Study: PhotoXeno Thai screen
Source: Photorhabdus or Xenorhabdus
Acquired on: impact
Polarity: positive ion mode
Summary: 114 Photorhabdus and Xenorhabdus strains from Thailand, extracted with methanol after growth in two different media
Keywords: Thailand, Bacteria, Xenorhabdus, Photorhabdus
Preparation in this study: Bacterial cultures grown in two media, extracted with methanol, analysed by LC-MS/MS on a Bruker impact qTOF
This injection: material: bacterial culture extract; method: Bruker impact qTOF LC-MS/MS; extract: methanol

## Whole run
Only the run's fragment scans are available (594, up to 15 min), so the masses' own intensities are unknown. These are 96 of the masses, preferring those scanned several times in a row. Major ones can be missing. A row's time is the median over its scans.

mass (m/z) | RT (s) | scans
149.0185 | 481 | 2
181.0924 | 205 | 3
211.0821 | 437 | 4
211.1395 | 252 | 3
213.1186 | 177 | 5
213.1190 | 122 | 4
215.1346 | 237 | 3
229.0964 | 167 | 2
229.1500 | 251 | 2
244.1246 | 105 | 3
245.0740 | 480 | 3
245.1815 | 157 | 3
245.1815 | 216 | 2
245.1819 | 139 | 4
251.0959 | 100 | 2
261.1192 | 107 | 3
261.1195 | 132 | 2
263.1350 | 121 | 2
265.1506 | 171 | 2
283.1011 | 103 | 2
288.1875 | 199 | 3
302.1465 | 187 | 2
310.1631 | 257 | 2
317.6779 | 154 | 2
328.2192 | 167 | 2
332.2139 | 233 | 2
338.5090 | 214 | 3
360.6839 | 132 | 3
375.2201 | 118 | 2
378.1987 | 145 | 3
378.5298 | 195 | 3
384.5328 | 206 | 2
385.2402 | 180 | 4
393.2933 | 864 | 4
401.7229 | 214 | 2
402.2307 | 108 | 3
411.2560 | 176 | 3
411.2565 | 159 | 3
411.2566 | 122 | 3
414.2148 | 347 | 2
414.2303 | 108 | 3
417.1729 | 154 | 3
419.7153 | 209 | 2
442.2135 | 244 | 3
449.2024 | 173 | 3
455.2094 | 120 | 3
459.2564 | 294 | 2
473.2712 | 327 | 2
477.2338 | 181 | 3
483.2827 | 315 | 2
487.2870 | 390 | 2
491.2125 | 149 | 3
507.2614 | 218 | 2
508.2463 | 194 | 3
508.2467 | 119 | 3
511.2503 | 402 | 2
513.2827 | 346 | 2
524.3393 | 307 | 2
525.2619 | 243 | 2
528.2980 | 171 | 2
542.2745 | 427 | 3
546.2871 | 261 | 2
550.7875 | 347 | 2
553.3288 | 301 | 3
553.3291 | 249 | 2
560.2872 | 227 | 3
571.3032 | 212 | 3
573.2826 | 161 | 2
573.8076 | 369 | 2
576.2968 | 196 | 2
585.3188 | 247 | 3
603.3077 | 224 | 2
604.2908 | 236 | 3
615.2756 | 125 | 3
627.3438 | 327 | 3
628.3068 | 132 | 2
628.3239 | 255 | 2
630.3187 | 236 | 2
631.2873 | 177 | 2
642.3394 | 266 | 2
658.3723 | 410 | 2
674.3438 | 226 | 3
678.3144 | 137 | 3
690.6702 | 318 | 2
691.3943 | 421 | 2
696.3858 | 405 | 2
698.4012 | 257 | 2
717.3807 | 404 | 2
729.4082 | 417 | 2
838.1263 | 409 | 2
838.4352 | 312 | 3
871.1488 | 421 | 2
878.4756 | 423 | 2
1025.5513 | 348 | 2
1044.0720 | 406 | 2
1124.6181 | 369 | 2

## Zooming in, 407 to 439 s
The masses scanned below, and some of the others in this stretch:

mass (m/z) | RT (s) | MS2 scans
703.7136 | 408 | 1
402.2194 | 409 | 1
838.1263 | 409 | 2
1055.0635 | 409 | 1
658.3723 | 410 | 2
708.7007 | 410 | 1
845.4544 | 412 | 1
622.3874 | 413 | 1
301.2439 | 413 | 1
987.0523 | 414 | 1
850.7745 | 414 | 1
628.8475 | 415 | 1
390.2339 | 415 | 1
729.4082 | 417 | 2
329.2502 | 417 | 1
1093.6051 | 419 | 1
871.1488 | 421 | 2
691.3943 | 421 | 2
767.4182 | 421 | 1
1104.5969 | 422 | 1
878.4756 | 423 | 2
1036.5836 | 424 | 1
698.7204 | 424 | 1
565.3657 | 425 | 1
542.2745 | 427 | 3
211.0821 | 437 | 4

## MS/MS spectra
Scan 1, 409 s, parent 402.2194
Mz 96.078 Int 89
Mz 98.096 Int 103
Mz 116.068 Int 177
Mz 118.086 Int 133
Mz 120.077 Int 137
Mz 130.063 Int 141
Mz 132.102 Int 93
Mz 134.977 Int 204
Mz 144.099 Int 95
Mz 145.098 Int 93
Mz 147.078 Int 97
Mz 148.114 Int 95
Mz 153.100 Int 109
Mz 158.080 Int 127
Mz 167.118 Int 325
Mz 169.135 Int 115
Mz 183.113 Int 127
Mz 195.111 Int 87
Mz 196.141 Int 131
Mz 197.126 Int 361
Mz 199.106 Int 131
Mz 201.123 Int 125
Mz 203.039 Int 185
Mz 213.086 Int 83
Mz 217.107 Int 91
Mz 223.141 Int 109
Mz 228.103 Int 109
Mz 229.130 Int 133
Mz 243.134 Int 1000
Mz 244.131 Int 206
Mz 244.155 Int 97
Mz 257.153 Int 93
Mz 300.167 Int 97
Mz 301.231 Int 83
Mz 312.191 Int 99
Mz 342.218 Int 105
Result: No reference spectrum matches. Formula: undetermined. Low-mass fragments fit 118.086 C5H12NO2+, 98.096 C6H12N+.

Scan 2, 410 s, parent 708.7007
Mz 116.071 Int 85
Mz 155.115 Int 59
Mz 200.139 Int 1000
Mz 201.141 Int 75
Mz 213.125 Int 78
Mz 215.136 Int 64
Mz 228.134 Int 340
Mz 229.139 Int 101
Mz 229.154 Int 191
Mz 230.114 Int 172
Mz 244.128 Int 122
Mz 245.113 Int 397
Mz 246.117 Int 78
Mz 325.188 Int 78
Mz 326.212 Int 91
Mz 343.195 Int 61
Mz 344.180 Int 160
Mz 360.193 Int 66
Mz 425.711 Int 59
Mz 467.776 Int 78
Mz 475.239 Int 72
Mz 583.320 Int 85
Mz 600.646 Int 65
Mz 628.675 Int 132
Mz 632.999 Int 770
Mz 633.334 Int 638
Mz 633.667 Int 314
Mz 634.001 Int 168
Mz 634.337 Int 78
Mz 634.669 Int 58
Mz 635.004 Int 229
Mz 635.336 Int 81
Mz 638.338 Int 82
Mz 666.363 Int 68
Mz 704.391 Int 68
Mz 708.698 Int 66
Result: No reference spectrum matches. Formula: undetermined. Precursor loses C2H5NO2 to 633.667. Low-mass fragments fit 116.071 C5H10NO2+.

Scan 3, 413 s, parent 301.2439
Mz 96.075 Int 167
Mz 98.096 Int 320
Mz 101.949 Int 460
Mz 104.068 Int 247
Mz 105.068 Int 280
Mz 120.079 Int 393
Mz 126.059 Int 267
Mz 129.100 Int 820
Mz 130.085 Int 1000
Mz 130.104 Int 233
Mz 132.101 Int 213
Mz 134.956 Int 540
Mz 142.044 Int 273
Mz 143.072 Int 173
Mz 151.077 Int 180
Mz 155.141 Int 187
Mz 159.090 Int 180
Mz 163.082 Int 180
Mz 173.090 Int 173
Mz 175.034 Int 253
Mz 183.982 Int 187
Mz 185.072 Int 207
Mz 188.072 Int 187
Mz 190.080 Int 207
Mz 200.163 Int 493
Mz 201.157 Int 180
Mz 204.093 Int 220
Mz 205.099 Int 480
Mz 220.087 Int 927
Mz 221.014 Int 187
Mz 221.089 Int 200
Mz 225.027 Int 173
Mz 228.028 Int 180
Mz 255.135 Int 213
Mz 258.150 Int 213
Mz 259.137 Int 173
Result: Tentative composition C16H33N2O3+. This scan alone may not settle the call. Some main peaks are unassigned, so the spectrum may be mixed.

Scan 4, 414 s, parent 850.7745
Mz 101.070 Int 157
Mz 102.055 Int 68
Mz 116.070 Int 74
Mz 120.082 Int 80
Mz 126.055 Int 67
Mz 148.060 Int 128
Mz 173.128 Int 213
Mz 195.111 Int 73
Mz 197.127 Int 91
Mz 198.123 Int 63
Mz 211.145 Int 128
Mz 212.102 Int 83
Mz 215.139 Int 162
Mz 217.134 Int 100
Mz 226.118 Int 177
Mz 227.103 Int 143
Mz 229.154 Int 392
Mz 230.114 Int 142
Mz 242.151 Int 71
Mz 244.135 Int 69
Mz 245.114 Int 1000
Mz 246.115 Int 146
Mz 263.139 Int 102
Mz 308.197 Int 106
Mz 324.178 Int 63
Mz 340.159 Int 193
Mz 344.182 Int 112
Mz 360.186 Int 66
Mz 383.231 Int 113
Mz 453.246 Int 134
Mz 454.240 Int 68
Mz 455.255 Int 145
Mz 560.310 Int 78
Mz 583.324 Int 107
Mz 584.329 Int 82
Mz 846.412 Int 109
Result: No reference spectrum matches. Formula: undetermined. Low-mass fragments fit 116.070 C5H10NO2+, 102.055 C4H8NO2+, 101.070 C4H9N2O+.

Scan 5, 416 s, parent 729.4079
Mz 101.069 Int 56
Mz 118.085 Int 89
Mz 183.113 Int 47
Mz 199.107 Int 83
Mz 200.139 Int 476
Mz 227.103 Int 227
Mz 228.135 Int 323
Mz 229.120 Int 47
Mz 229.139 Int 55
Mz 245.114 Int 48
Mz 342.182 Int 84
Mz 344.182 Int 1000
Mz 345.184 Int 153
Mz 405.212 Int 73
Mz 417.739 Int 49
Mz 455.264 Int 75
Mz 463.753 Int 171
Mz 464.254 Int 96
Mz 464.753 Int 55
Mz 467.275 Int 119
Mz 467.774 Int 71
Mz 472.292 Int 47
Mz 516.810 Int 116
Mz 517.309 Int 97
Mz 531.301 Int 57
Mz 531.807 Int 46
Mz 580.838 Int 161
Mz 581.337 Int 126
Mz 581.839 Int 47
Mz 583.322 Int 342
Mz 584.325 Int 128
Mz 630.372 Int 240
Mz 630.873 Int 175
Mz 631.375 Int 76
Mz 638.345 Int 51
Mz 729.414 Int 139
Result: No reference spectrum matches. Formula: undetermined. Low-mass fragments fit 118.085 C5H12NO2+, 101.069 C4H9N2O+.

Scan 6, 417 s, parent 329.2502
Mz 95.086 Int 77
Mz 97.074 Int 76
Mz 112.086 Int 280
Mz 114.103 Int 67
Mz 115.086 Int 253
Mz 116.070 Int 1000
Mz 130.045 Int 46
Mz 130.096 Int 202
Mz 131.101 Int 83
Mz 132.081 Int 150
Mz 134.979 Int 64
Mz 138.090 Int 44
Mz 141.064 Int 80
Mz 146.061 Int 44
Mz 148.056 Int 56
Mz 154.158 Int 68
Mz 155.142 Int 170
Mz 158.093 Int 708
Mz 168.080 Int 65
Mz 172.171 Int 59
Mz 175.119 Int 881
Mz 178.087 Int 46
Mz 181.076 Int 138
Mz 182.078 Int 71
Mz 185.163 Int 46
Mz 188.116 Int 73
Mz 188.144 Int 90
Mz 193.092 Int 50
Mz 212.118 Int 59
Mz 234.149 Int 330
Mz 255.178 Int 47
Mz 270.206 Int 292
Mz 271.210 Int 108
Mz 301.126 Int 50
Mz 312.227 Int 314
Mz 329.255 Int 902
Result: Tentatively C10:0 N-Acyl Arginine, CCCCCCCCCC(=O)NC(CCCNC(=N)N)C(=O)O or a related isomer (C16H32N4O3, [M+H]+). The candidate was generated in silico. Confidence 0.75.
Fragment ions:
  95.086: C7H11+
  97.074: C5H9N2+
  112.086: C5H10N3+
  114.103: C5H12N3+
  115.086: C5H11N2O+
  116.070: C5H10NO2+
  130.096: C5H12N3O+
  132.081: C9H10N+
  138.090: C8H12NO+
  141.064: C6H9N2O2+
  146.061: C9H8NO+
  154.158: C10H20N+
  155.142: C10H19O+
  168.080: C12H10N+
  175.119: C6H15N4O2+
  178.087: C10H12NO2+
  185.163: C10H21N2O+
  188.144: C13H18N+
  255.178: C12H23N4O2+ loss of C4H10O
  270.206: C15H28NO3+ loss of CH5N3
  312.227: C16H30N3O3+ loss of NH3
  329.255: precursor

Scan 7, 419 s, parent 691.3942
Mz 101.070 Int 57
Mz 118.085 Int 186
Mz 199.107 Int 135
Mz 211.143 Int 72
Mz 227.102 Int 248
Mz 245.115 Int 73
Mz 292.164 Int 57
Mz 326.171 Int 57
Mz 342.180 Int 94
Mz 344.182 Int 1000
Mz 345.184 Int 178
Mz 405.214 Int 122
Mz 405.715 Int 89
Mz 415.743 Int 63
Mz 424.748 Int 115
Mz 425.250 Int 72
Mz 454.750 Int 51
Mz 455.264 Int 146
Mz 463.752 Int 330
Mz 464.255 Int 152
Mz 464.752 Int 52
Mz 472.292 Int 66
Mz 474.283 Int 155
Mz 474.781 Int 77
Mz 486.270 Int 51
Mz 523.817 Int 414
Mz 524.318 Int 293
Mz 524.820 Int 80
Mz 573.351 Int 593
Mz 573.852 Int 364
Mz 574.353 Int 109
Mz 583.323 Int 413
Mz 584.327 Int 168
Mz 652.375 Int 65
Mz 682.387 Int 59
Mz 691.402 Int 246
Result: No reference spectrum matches. Formula: undetermined. Low-mass fragments fit 118.085 C5H12NO2+, 101.070 C4H9N2O+.

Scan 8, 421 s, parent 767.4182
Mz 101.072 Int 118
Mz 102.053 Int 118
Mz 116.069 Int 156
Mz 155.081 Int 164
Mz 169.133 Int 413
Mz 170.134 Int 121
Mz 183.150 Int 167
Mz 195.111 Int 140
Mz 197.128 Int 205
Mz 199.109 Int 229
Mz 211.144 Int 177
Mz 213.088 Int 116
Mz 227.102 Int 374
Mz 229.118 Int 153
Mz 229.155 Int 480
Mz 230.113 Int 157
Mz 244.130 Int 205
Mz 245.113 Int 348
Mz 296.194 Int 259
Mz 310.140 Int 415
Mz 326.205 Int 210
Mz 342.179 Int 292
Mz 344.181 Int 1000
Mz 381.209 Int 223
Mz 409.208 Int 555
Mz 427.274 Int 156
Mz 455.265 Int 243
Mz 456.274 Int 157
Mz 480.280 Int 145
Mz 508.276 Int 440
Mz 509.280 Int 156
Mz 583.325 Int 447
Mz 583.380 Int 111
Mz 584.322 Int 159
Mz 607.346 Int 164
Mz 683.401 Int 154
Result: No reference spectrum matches. Formula: undetermined. Low-mass fragments fit 116.069 C5H10NO2+, 102.053 C4H8NO2+, 101.072 C4H9N2O+.

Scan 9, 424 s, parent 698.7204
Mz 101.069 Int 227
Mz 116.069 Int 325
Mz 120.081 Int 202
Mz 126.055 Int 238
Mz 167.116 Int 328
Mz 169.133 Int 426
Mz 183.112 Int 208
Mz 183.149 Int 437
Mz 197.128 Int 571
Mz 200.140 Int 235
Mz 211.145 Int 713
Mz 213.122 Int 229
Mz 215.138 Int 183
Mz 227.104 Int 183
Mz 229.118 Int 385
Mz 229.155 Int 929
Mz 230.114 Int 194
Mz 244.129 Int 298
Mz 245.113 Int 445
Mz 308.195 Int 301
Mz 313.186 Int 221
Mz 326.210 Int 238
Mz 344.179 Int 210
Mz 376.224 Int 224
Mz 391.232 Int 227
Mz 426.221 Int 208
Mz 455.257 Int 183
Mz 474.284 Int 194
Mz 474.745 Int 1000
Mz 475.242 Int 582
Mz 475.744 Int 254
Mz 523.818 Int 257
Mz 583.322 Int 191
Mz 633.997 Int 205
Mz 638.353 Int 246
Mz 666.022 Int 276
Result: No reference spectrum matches. Formula: undetermined. Low-mass fragments fit 116.069 C5H10NO2+, 101.069 C4H9N2O+.

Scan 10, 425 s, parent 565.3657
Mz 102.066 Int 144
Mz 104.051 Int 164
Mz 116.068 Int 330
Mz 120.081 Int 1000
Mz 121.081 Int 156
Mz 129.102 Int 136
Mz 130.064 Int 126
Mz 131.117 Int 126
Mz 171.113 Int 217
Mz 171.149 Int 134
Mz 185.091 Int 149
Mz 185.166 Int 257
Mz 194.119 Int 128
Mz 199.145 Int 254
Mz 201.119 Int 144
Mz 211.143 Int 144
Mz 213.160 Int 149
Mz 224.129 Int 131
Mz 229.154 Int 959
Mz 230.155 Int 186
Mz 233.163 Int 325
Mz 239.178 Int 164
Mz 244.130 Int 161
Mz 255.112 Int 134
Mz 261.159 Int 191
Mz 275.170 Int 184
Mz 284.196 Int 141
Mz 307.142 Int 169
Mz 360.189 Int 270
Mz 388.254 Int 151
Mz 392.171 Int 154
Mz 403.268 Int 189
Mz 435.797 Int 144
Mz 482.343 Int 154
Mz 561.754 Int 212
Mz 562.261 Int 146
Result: Tentative composition C31H50N4NaO4+. Another ion of the same compound would help confirm this. Confidence 0.63.
Fragment ions:
  102.066: C3H8N3O+
  130.064: C9H8N+
  131.117: C6H15N2O+
  171.149: C9H19N2O+
  185.166: C10H21N2O+
  201.119: C7H18N2NaO3+

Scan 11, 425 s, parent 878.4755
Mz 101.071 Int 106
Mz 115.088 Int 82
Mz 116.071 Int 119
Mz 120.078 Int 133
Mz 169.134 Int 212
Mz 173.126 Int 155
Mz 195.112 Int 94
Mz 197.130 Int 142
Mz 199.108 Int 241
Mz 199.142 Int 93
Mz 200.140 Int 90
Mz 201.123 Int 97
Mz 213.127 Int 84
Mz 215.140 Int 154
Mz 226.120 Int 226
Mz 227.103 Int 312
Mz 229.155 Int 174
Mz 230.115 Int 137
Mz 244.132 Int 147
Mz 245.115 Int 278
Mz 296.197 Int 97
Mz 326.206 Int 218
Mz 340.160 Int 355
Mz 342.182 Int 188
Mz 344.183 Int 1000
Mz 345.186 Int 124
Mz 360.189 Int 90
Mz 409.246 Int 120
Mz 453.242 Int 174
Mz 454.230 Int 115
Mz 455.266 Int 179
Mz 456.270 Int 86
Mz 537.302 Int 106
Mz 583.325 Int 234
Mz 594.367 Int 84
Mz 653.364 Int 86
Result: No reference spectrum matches. Formula: undetermined. Low-mass fragments fit 116.071 C5H10NO2+, 115.088 C5H11N2O+, 101.071 C4H9N2O+.

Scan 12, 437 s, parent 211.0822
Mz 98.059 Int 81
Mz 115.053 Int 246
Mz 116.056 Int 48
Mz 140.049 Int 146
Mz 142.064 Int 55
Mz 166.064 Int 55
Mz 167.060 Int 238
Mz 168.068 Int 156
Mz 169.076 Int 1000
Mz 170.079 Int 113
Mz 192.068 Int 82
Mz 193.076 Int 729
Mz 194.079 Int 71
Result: [M+H]+ of C13H10N2O: 1-acetyl beta carboline, CC(=O)c1nccc2c1[nH]c1ccccc12. Confidence 0.94. Class: Harmala alkaloids.
Chance of each structure for C13H10N2O [M+H]+:
  94% 1-acetyl beta carboline, CC(=O)c1nccc2c1[nH]c1ccccc12
  6% something else
Fragment ions:
  115.053: C9H7+ loss of C4H4N2O
  140.049: C10H6N+ loss of C3H5NO
  142.064: C10H8N+ loss of C3H3NO
  166.064: C12H8N+ loss of CH3NO
  167.060: C11H7N2+ loss of C2H4O
  169.076: C11H9N2+ loss of C2H2O
  193.076: C13H9N2+ loss of H2O

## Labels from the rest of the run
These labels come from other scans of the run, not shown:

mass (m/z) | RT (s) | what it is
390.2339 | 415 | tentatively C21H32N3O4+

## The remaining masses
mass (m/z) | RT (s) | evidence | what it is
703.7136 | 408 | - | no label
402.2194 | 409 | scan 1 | no label
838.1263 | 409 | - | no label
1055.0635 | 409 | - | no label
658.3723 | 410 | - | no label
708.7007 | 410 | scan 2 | no label
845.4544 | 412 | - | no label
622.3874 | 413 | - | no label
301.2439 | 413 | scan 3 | tentatively C16H33N2O3+ (the spectrum may be mixed)
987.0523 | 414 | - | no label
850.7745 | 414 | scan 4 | no label
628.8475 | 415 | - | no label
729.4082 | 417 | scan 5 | no label
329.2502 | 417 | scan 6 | tentatively C10:0 N-Acyl Arginine or an isomer, C16H32N4O3 [M+H]+
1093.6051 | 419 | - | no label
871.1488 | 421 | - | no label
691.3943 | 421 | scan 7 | no label
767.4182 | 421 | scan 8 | no label
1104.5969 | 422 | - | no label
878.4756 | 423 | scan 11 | no label
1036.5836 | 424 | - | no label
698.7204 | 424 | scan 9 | no label
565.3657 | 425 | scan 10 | tentatively C31H50N4NaO4+
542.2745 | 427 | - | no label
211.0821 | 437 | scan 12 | 1-acetyl beta carboline, C13H10N2O [M+H]+